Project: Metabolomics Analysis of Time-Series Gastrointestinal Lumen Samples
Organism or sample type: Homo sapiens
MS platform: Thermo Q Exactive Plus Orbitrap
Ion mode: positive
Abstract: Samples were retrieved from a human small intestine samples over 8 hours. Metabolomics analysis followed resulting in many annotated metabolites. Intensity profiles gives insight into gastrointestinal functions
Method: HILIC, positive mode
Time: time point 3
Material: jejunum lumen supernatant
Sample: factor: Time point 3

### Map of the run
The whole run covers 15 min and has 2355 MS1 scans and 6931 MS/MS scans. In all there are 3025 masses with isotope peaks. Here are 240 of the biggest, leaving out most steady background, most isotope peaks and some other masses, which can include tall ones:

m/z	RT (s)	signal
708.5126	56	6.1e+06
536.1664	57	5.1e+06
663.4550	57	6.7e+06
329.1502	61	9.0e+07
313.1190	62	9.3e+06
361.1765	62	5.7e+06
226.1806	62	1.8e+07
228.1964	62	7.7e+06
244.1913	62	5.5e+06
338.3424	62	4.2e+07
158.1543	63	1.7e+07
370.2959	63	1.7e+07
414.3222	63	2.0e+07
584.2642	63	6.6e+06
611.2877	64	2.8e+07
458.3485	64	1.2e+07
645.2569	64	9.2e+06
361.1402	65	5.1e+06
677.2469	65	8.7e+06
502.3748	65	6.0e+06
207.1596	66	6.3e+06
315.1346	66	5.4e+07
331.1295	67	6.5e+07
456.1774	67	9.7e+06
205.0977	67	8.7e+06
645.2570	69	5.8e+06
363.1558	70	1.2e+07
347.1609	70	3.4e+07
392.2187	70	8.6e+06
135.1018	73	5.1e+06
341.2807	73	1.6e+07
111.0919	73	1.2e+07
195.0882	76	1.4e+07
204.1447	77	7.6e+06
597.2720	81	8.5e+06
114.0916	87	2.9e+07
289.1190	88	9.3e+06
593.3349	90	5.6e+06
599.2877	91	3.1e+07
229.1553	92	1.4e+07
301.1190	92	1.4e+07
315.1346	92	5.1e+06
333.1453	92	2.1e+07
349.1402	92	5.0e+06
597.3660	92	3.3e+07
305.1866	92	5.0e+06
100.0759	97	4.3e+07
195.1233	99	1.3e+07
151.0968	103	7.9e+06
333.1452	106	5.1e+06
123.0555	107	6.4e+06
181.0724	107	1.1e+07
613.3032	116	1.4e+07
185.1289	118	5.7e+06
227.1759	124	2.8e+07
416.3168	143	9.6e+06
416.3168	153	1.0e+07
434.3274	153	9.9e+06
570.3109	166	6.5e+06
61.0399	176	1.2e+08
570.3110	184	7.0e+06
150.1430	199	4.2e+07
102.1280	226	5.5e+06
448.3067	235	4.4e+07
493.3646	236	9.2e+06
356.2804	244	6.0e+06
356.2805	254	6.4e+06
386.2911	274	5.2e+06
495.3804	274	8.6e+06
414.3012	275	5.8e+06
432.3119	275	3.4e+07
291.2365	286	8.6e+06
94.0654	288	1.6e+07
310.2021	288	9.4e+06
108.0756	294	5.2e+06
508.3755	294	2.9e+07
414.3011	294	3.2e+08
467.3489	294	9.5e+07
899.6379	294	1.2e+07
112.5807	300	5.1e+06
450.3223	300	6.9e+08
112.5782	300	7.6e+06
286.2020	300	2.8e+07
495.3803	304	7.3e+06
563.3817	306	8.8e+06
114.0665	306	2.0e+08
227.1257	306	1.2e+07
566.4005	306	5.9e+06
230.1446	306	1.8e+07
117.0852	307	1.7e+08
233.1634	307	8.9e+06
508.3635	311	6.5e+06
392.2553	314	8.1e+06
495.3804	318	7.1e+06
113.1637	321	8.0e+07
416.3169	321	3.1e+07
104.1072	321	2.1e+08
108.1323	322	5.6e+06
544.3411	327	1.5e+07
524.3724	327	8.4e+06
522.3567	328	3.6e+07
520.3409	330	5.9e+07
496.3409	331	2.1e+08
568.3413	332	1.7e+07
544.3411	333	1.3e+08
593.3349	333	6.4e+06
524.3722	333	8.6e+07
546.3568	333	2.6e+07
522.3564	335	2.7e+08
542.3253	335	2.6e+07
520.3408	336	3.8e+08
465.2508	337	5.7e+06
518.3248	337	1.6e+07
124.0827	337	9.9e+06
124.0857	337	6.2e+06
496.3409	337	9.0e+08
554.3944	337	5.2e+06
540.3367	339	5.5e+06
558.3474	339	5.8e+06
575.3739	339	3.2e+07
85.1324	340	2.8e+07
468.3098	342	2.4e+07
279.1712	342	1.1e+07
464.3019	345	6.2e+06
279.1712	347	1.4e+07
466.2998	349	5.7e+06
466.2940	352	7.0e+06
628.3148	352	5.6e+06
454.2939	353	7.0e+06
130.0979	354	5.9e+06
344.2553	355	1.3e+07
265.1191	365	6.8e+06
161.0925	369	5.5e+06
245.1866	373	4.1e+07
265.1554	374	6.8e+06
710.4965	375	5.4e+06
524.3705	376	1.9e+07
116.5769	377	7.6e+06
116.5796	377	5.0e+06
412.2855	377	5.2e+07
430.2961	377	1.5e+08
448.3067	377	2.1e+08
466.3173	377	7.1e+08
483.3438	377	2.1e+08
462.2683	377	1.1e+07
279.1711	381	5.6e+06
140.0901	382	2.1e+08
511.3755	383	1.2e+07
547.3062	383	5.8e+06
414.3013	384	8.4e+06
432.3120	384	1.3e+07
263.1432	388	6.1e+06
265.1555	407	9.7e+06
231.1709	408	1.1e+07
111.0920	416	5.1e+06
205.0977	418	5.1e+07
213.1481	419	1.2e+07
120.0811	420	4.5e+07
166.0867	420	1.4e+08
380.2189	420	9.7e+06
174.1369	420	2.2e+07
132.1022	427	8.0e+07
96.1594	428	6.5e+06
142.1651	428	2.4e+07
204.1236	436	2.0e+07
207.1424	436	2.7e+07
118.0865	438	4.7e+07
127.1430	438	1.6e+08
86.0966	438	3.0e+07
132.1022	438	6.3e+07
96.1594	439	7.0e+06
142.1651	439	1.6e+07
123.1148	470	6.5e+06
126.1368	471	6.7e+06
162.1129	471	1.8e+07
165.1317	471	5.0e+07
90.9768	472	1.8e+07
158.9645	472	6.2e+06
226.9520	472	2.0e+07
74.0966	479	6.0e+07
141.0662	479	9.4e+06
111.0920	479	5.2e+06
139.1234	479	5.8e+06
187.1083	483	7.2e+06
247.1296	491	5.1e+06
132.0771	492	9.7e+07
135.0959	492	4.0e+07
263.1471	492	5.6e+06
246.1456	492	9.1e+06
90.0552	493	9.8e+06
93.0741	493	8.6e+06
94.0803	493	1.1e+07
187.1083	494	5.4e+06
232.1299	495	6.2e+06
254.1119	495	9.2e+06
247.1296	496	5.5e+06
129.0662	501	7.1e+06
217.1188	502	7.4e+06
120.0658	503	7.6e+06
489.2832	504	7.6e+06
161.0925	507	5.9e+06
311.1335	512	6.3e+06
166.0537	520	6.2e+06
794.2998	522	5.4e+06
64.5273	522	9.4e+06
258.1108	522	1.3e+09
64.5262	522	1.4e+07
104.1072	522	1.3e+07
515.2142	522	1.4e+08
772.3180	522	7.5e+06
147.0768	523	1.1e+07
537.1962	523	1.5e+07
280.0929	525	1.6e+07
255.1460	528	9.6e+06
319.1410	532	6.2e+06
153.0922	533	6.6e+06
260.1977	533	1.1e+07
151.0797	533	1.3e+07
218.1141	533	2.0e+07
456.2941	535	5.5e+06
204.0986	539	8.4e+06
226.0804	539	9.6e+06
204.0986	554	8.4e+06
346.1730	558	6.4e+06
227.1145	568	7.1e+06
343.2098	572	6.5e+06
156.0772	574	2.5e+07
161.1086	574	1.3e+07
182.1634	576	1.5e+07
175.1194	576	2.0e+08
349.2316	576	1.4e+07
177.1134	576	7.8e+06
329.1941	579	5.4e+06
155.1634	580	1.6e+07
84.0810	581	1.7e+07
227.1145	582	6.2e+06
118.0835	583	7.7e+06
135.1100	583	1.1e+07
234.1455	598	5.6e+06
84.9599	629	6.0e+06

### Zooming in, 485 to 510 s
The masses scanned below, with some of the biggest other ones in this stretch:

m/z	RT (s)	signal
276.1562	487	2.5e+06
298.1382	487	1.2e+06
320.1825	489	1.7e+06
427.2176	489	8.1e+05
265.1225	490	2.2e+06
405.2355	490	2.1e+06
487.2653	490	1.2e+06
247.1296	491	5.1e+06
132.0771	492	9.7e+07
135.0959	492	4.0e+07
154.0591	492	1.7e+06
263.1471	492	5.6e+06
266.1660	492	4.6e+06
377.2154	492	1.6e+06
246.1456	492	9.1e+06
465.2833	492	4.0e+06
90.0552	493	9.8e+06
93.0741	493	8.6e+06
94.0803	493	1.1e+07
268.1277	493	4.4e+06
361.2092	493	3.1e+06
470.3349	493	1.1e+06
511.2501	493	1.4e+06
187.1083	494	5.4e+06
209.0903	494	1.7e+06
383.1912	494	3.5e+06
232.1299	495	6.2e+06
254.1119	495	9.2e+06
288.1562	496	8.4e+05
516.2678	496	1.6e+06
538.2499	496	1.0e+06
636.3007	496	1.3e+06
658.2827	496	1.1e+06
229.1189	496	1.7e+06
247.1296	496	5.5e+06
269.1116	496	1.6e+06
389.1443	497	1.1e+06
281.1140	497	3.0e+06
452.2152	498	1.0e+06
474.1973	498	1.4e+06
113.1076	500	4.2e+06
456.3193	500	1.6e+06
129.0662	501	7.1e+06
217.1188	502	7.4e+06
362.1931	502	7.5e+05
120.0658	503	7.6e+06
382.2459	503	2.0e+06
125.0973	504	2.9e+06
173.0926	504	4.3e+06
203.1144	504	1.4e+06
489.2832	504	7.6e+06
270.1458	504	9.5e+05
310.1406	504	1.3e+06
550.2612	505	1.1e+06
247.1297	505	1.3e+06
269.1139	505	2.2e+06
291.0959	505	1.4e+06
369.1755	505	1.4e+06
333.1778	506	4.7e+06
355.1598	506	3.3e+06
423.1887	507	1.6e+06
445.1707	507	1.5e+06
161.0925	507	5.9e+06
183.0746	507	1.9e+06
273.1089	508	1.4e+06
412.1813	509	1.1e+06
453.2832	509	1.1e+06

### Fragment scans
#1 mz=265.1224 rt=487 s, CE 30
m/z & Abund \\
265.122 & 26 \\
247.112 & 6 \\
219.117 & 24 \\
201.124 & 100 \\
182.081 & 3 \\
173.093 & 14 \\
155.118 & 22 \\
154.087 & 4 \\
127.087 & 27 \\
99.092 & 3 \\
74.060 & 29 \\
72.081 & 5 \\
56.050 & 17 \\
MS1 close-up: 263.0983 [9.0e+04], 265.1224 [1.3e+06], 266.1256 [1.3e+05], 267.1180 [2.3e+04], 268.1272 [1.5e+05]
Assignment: Likely formula C10H20N2O4S ([M+H]+, ion C10H21N2O4S+). Class: Carboxylic acids and derivatives.
Candidates for C10H20N2O4S [M+H]+, with the chance of each:
  CC(C)C(NC(=O)C(N)CCS(C)=O)C(=O)O (in silico) 0.19
  other 0.81

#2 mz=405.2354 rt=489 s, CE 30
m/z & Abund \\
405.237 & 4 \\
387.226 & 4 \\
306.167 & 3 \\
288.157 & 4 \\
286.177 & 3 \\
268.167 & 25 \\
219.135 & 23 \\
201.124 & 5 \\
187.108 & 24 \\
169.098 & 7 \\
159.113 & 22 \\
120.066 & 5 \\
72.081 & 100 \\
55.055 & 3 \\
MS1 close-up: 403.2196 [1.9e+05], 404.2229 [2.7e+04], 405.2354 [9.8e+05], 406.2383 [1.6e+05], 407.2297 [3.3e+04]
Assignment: Likely formula C17H32N4O7 ([M+H]+, ion C17H33N4O7+). Class: Polypeptides.
Candidates for C17H32N4O7 [M+H]+, with the chance of each:
  CC(C)C(N)C(=O)NC(CO)C(=O)NC(C(=O)NC(C(=O)O)C(C)O)C(C)C (in silico) 0.14
  other 0.86

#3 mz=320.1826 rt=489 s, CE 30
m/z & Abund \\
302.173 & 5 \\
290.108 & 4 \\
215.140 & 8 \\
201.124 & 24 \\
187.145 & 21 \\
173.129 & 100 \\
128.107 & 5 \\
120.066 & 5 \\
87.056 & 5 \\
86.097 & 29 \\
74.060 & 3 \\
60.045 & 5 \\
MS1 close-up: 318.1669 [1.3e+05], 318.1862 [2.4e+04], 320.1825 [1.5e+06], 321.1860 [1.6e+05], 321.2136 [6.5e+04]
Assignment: Likely formula C13H25N3O6 ([M+H]+, ion C13H26N3O6+). Class: Polypeptides.
Candidates for C13H25N3O6 [M+H]+, with the chance of each:
  Thr-Leu-Ser, CC(C)CC(NC(=O)C(N)C(C)O)C(=O)NC(CO)C(=O)O 0.06
  Ser-Leu-Thr, CC(C)CC(NC(=O)C(N)CO)C(=O)NC(C(=O)O)C(C)O 0.04
  other 0.90

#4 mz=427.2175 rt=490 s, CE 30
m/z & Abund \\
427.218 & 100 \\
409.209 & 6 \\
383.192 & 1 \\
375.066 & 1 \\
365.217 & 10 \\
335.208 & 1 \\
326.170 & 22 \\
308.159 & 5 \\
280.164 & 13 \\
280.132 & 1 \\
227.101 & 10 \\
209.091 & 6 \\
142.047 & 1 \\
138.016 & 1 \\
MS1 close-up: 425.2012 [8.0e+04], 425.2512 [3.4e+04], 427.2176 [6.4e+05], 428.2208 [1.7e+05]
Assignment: Comes out with scan 2, and the two masses fit one molecule, C17H32N4O7, as [M+H]+ there and [M+Na]+ here. So this ion is probably C17H32N4NaO7+.

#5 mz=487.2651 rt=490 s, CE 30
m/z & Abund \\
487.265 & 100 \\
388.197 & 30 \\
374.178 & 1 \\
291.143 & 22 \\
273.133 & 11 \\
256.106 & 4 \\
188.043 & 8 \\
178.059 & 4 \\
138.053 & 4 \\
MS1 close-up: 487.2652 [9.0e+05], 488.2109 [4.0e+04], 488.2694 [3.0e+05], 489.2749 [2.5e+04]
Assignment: Likely formula C22H36N6O5 ([M+Na]+, ion C22H36N6NaO5+). Class: Polypeptides. Another ion of the same compound would help confirm this.

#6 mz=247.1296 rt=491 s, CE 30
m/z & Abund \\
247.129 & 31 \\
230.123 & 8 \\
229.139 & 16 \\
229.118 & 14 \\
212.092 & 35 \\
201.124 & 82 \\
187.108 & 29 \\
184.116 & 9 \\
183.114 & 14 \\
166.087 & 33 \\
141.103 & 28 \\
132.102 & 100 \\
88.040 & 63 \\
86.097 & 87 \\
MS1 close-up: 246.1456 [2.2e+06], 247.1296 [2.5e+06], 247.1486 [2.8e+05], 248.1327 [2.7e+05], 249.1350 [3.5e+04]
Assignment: [M+H]+ of C10H18N2O5. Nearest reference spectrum aspartylleucine, CC(C)CC(NC(=O)C(N)CC(=O)O)C(=O)O; the fit is partial, so an isomer is as likely. Class: Carboxylic acids and derivatives.

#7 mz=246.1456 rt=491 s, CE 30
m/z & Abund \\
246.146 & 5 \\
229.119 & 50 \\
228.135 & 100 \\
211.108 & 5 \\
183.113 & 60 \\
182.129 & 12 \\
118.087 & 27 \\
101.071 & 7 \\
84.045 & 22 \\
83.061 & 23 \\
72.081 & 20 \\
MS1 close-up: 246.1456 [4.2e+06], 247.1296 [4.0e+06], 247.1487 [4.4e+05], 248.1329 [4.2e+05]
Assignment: Likely formula C10H19N3O4 ([M+H]+, ion C10H20N3O4+). Class: Carboxylic acids and derivatives.
Candidates for C10H19N3O4 [M+H]+, with the chance of each:
  Glutaminyl-Valine, CC(C)C(NC(=O)C(N)CCC(N)=O)C(=O)O 0.45
  other 0.55

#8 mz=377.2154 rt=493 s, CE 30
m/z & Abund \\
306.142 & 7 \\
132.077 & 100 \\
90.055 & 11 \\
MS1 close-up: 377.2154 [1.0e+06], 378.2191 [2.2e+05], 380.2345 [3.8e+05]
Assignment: By mass alone: 90.055 C3H8NO2+.

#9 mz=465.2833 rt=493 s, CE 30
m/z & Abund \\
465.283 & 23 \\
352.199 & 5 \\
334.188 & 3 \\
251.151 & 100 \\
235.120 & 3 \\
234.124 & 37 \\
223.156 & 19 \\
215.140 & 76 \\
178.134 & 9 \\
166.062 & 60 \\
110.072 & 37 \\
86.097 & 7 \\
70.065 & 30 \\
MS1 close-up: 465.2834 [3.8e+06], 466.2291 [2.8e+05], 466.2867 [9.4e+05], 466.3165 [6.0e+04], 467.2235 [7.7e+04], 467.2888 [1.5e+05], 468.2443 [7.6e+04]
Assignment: Likely formula C22H36N6O5 ([M+H]+, ion C22H37N6O5+). Class: Polypeptides.
Candidates for C22H36N6O5 [M+H]+, with the chance of each:
  CC(C)CC(N)C(=O)NC(Cc1cnc[nH]1)C(=O)N1CCCC1C(=O)NC(C(=O)O)C(C)C (in silico) 0.12
  CCC(C)C(N)C(=O)NC(Cc1cnc[nH]1)C(=O)N1CCCC1C(=O)NC(C(=O)O)C(C)C (in silico) 0.05
  other 0.83

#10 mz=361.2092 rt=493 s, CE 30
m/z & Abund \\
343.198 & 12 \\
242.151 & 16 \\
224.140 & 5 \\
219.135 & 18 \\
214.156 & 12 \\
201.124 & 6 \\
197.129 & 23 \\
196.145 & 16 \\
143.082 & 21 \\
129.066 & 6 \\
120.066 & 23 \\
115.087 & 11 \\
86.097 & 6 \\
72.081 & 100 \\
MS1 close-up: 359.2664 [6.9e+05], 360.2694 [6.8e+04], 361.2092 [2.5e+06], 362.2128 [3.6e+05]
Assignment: Likely formula C15H28N4O6 ([M+H]+, ion C15H29N4O6+). Class: Polypeptides.
Candidates for C15H28N4O6 [M+H]+, with the chance of each:
  CC(N)C(=O)NC(C)C(=O)NC(C(=O)NC(C(=O)O)C(C)O)C(C)C (in silico) 0.14
  other 0.86

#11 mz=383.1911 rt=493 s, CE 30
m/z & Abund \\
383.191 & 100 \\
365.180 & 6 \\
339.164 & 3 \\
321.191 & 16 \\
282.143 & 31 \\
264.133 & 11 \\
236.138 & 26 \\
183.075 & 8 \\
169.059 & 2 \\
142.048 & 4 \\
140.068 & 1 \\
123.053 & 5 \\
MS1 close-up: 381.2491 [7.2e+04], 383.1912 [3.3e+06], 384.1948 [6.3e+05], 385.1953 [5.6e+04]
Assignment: Appears at about the same time as scan 10, and together they fit one molecule, C15H28N4O6, as [M+H]+ there and [M+Na]+ here. That would make the ion C15H28N4NaO6+.

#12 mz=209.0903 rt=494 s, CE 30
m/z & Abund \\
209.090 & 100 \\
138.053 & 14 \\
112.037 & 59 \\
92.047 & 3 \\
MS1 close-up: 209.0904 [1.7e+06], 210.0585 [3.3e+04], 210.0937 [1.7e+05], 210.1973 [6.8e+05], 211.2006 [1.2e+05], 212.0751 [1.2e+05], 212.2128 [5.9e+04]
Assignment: Tentative composition C8H14N2NaO3+.
Candidates for C8H14N2O3 [M+Na]+, with the chance of each:
  Alanyl-proline, CC(N)C(=O)N1CCCC1C(=O)O 0.41
  other 0.59

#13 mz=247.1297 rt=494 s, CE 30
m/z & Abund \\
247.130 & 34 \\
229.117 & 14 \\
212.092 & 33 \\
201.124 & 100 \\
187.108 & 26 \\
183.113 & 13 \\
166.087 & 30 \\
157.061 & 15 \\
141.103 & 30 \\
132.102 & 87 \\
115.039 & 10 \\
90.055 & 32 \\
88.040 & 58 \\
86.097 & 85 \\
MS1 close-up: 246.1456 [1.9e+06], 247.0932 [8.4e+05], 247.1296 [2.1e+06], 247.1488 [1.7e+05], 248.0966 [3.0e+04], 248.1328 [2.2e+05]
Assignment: Level 3: C10H18N2O5 | [M+H]+ | aspartylleucine or isomer | CC(C)CC(NC(=O)C(N)CC(=O)O)C(=O)O. Belongs to Organic acids and derivatives / Carboxylic acids and derivatives.

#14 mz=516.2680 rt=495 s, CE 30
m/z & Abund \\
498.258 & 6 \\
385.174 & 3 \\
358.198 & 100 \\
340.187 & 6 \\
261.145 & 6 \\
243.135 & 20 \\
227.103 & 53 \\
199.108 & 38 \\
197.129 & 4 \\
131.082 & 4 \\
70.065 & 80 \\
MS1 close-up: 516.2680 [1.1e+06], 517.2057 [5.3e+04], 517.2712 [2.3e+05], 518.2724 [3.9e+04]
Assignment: Likely formula C22H37N5O9 ([M+H]+, ion C22H38N5O9+).

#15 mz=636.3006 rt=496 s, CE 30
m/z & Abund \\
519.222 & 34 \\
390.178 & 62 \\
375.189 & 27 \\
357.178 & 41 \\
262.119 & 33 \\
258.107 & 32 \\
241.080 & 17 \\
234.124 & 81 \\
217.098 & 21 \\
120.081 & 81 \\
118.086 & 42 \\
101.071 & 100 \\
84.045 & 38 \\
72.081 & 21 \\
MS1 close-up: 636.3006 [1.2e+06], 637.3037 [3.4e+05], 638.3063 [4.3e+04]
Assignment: Likely formula C28H41N7O10 ([M+H]+, ion C28H42N7O10+). Class: Carboxylic acids and derivatives.
Candidates for C28H41N7O10 [M+H]+, with the chance of each:
  CC(C)C(NC(=O)C(CCC(=O)O)NC(=O)C(CCC(N)=O)NC(=O)C(Cc1ccccc1)NC(=O)C(N)CC(N)=O)C(=O)O (in silico) 0.22
  other 0.78

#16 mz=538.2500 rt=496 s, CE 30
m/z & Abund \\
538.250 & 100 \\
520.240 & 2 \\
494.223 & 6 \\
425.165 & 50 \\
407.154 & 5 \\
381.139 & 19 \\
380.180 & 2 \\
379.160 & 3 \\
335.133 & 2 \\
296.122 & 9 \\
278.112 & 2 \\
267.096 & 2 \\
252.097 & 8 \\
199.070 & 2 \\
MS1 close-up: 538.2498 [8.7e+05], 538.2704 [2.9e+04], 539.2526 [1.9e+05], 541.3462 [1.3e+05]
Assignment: Appears at about the same time as scan 14, and the two masses fit one molecule, C22H37N5O9, as [M+H]+ there and [M+Na]+ here. That would make the ion C22H37N5NaO9+.

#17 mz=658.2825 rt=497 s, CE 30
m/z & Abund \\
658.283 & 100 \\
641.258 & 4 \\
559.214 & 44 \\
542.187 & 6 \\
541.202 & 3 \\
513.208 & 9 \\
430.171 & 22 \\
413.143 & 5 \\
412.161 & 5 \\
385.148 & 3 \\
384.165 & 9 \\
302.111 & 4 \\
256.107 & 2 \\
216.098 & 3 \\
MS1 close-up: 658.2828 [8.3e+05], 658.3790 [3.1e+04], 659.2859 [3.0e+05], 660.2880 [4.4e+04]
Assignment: Elutes with scan 15, and the two masses fit one molecule, C28H41N7O10, as [M+H]+ there and [M+Na]+ here. The ion is then C28H41N7NaO10+.

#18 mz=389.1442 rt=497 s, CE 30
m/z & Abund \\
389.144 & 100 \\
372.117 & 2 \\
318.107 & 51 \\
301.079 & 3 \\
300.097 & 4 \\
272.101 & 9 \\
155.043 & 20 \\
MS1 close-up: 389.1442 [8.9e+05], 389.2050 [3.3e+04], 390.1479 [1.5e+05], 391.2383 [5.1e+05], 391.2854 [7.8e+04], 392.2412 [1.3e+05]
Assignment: Formula candidates: C16H22N4NaO6+, score 0.57. If right, neutral C16H22N4O6, [M+Na]+.

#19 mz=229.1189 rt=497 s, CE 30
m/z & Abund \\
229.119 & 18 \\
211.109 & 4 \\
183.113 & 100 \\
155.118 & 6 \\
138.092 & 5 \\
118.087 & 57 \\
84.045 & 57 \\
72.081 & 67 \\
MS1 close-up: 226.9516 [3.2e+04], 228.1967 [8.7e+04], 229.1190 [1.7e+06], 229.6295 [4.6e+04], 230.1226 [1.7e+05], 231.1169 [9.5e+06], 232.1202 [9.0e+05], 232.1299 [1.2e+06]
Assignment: Comes out with scan 13, and the two masses fit one molecule, C10H18N2O5, as [M+H]+ there and [M+H-H2O]+ here. So this ion is probably C10H17N2O4+.

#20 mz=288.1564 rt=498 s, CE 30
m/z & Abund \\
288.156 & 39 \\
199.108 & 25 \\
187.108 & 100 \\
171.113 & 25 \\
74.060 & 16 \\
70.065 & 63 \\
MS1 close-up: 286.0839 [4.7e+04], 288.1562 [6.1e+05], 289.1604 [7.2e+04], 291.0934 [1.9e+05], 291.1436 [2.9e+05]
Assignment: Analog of H-thr-pro-oh (CC(O)C(N)C(=O)N1CCCC1C(=O)O); mass difference +71.0371, +C3H5NO. (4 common, 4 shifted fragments) That gives C12H21N3O5 ([M+H]+). The link is tentative.

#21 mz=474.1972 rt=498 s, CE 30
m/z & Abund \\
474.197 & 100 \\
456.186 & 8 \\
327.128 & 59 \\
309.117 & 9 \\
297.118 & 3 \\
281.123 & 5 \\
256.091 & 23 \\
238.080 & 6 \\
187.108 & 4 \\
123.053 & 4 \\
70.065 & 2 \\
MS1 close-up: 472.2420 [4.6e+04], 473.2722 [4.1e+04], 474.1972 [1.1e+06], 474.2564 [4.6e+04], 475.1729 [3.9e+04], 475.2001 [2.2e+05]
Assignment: Likely formula C20H29N5O7 ([M+Na]+, ion C20H29N5NaO7+). Class: Polypeptides. Another ion of the same compound would help confirm this.

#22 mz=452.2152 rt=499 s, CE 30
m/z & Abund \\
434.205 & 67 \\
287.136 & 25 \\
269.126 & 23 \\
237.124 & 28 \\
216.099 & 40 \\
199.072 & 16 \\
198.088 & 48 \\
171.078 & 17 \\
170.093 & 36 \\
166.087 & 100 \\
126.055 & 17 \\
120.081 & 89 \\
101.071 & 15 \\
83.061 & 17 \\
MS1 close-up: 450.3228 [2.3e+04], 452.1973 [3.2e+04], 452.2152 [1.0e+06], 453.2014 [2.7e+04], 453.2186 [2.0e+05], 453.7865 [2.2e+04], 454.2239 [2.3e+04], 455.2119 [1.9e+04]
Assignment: Elutes with scan 21, and the two masses fit one molecule, C20H29N5O7, as [M+Na]+ there and [M+H]+ here. The ion is then C20H30N5O7+.
Candidates for C20H29N5O7 [M+H]+, with the chance of each:
  CC(NC(=O)C(CO)NC(=O)C(N)CCC(N)=O)C(=O)NC(Cc1ccccc1)C(=O)O (in silico) 0.20
  other 0.80

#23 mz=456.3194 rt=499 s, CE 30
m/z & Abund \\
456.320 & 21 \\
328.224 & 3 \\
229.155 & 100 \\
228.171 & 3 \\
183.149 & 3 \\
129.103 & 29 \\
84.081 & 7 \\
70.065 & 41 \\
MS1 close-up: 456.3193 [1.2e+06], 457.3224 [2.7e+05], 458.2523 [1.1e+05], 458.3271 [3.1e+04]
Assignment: Likely formula C22H41N5O5 ([M+H]+, ion C22H42N5O5+). Class: Carboxylic acids and derivatives.
Candidates for C22H41N5O5 [M+H]+, with the chance of each:
  CC(C)CC(NC(=O)C1CCCN1C(=O)C(NC(=O)C(N)CCCCN)C(C)C)C(=O)O (in silico) 0.07
  CCC(C)C(NC(=O)C1CCCN1C(=O)C(NC(=O)C(N)CCCCN)C(C)C)C(=O)O (in silico) 0.05
  other 0.88

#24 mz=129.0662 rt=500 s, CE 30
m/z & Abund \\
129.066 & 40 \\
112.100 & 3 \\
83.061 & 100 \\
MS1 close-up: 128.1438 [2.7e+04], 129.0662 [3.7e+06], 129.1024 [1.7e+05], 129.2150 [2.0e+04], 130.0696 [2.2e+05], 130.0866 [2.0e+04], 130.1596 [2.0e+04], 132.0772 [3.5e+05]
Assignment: Likely formula C5H8N2O2 ([M+H]+, ion C5H9N2O2+). Class: Carboxylic acids and derivatives.
Candidates for C5H8N2O2 [M+H]+, with the chance of each:
  3-methyl-4,5-dihydro-1H-pyrazole-5-carboxylic acid, CC1=NNC(C(=O)O)C1 0.10
  2-Amino-4-cyanobutanoic acid, N#CCCC(N)C(=O)O 0.06
  2-methyl-4,5-dihydro-1H-imidazole-5-carboxylic acid, CC1=NCC(C(=O)O)N1 0.05
  1,4,5,6-tetrahydropyridazine-6-carboxylic acid, O=C(O)C1CCC=NN1 0.04
  other 0.75

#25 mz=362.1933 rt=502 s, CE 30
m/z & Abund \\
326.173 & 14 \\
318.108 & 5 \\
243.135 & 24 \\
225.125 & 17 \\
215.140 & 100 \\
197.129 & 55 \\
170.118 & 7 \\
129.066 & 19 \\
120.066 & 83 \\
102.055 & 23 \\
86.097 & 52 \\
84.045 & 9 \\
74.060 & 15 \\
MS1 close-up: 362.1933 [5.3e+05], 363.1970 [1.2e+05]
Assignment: Likely formula C15H27N3O7 ([M+H]+, ion C15H28N3O7+). Class: Polypeptides.

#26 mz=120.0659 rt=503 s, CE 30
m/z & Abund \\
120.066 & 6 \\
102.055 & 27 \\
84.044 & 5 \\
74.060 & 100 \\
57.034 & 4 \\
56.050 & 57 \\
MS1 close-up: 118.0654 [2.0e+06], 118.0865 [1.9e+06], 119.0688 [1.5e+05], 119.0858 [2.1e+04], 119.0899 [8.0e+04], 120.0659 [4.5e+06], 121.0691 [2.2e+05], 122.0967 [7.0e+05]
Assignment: The ion is C4H10NO3+. Class: Carboxylic acids and derivatives.

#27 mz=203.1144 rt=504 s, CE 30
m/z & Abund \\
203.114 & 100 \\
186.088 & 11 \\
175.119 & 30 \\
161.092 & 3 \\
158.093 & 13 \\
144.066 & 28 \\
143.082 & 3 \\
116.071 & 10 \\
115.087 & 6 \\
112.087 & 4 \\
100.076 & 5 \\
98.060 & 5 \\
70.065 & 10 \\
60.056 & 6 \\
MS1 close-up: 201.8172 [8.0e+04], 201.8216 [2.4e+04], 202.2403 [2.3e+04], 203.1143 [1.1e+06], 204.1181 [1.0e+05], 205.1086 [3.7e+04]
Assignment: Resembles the [M+H]+ spectrum of C4:0 N-Acyl Arginine (CCCC(=O)NC(CCCN=C(N)N)C(=O)O, m/z 245.1608); the precursor differs by -C3H6. (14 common, 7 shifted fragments) So [M+H]+ of C7H14N4O3.

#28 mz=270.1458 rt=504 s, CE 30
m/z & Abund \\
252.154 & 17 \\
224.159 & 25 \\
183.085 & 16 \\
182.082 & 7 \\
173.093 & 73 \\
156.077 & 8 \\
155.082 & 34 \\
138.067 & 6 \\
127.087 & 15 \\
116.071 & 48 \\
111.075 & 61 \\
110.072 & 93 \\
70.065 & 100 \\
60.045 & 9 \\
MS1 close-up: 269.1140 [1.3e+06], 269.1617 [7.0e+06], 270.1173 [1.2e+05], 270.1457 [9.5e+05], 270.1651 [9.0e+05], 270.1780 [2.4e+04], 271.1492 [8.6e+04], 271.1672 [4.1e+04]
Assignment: Tentatively Pro-Gly-Pro, O=C(NCC(=O)N1CCCC1C(=O)O)C1CCCN1 or a related isomer (C12H19N3O4, [M+H]+). The spectrum may be mixed.
Candidates for C12H19N3O4 [M+H]+, with the chance of each:
  Pro-Gly-Pro, O=C(NCC(=O)N1CCCC1C(=O)O)C1CCCN1 0.06
  Gly-Pro-Pro, NCC(=O)N1CCCC1C(=O)N1CCCC1C(=O)O 0.06
  other 0.88

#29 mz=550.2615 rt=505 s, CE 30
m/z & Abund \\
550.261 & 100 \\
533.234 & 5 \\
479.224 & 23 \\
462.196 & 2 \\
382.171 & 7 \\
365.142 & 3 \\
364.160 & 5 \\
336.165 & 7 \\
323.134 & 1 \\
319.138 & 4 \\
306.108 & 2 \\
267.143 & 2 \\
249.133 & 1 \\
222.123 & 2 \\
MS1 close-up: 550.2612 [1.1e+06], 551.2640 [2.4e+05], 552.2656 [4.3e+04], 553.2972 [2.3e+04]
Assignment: Precursor loses NH3 to 533.234.

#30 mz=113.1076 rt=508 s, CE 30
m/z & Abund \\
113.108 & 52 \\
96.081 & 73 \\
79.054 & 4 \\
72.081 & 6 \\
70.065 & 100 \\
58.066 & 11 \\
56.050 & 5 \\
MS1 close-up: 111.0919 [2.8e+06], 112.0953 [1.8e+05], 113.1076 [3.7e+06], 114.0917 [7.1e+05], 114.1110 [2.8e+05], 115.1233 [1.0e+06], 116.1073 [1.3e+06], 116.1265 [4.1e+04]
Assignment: The ion is C6H13N2+.

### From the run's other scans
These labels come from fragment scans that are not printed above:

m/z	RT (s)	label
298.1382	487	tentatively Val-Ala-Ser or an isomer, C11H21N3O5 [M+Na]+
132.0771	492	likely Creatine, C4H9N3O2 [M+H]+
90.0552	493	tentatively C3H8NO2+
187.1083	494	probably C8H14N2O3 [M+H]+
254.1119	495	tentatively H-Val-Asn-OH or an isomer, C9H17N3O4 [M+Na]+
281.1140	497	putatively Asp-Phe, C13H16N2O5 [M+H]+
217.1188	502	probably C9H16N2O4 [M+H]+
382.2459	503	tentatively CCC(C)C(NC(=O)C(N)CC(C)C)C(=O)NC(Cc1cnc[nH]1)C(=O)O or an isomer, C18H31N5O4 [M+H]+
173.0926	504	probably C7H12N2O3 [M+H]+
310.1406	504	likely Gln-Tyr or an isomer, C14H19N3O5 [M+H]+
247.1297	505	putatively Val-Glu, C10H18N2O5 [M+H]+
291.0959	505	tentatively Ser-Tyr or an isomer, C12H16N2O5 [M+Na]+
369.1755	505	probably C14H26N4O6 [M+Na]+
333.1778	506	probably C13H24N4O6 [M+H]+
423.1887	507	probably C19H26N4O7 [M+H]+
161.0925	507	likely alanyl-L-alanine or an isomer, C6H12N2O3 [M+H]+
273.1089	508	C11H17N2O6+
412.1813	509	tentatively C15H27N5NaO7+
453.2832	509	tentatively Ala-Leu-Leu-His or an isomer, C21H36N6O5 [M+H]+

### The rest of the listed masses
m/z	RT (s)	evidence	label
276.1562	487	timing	probably [M+H]+ of the molecule that gives 298.1382 (tentatively Val-Ala-Ser or an isomer)
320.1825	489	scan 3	probably C13H25N3O6 [M+H]+
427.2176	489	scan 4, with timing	probably [M+Na]+ of the molecule that gives 405.2355 (C17H32N4O7)
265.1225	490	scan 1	probably C10H20N2O4S [M+H]+
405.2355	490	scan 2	probably C17H32N4O7 [M+H]+
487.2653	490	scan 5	probably C22H36N6O5 [M+Na]+
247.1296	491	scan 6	tentatively aspartylleucine or an isomer, C10H18N2O5 [M+H]+
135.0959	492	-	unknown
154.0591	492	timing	probably [M+Na]+ of the molecule that gives 132.0771 (likely Creatine)
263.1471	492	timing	probably [2M+H]+ of the molecule that gives 132.0771 (likely Creatine)
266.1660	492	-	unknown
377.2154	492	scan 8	unknown
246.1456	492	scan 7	probably C10H19N3O4 [M+H]+
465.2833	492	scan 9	probably C22H36N6O5 [M+H]+
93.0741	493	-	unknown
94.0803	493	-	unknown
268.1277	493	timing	probably [M+Na]+ of the molecule that gives 246.1456 (C10H19N3O4)
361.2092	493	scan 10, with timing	probably [M+H]+ of the molecule that gives 383.1912 (C15H28N4O6)
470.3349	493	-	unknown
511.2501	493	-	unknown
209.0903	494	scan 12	tentatively C8H14N2NaO3+
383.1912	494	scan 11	probably C15H28N4O6 [M+Na]+
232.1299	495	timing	probably [M+H]+ of the molecule that gives 254.1119 (tentatively H-Val-Asn-OH or an isomer)
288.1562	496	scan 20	probably C12H21N3O5 [M+H]+
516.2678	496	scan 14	probably C22H37N5O9 [M+H]+
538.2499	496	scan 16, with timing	probably [M+Na]+ of the molecule that gives 516.2678 (C22H37N5O9)
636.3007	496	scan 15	probably C28H41N7O10 [M+H]+
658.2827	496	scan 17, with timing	probably [M+Na]+ of the molecule that gives 636.3007 (C28H41N7O10)
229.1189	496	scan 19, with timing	probably [M+H-H2O]+ of the molecule that gives 247.1296 (tentatively aspartylleucine or an isomer)
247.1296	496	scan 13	tentatively aspartylleucine or an isomer, C10H18N2O5 [M+H]+
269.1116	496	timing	probably [M+Na]+ of the molecule that gives 247.1296 (tentatively aspartylleucine or an isomer)
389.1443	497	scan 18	unknown
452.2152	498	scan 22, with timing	probably [M+H]+ of the molecule that gives 474.1973 (C20H29N5O7)
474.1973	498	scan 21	probably C20H29N5O7 [M+Na]+
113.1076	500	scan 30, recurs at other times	C6H13N2+ (perhaps background, or a peak's tail)
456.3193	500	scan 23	probably C22H41N5O5 [M+H]+
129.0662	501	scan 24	probably C5H8N2O2 [M+H]+
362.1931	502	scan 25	probably C15H27N3O7 [M+H]+
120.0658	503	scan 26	C4H10NO3+
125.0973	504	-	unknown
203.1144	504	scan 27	probably C7H14N4O3 [M+H]+
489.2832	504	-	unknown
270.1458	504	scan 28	tentatively Pro-Gly-Pro or an isomer, C12H19N3O4 [M+H]+ (the spectrum may be mixed)
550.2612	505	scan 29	unknown
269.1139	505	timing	probably [M+H]+ of the molecule that gives 291.0959 (tentatively Ser-Tyr or an isomer)
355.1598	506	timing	probably [M+Na]+ of the molecule that gives 333.1778 (C13H24N4O6)
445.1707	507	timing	probably [M+Na]+ of the molecule that gives 423.1887 (C19H26N4O7)
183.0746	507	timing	probably [M+Na]+ of the molecule that gives 161.0925 (likely alanyl-L-alanine or an isomer)

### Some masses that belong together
- At 487 s, 2 masses probably come from one molecule, tentatively Val-Ala-Ser or an isomer (C11H21N3O5): 298.1382 [M+Na]+ and 276.1562 [M+H]+.
- At 490 s, 2 masses probably come from one molecule, C17H32N4O7: 405.2355 [M+H]+ and 427.2176 [M+Na]+.
- At 492 s, 3 masses probably come from one molecule, likely Creatine (C4H9N3O2): 132.0771 [M+H]+, 154.0591 [M+Na]+ and 263.1471 [2M+H]+.
- At 492 s, 2 masses probably come from one molecule, C10H19N3O4: 246.1456 [M+H]+ and 268.1277 [M+Na]+.
- At 494 s, 2 masses probably come from one molecule, C15H28N4O6: 383.1912 [M+Na]+ and 361.2092 [M+H]+.
- At 495 s, 2 masses probably come from one molecule, tentatively H-Val-Asn-OH or an isomer (C9H17N3O4): 254.1119 [M+Na]+ and 232.1299 [M+H]+.
- At 496 s, 2 masses probably come from one molecule, C22H37N5O9: 516.2678 [M+H]+ and 538.2499 [M+Na]+.
- At 496 s, 2 masses probably come from one molecule, C28H41N7O10: 636.3007 [M+H]+ and 658.2827 [M+Na]+.
- At 496 s, 3 masses probably come from one molecule, tentatively aspartylleucine or an isomer (C10H18N2O5): 247.1296 [M+H]+, 269.1116 [M+Na]+ and 229.1189 [M+H-H2O]+.
- At 498 s, 2 masses probably come from one molecule, C20H29N5O7: 474.1973 [M+Na]+ and 452.2152 [M+H]+.
- At 505 s, 2 masses probably come from one molecule, tentatively Ser-Tyr or an isomer (C12H16N2O5): 291.0959 [M+Na]+ and 269.1139 [M+H]+.
- At 506 s, 2 masses probably come from one molecule, C13H24N4O6: 333.1778 [M+H]+ and 355.1598 [M+Na]+.
- At 507 s, 2 masses probably come from one molecule, C19H26N4O7: 423.1887 [M+H]+ and 445.1707 [M+Na]+.
- At 507 s, 2 masses probably come from one molecule, likely alanyl-L-alanine or an isomer (C6H12N2O3): 161.0925 [M+H]+ and 183.0746 [M+Na]+.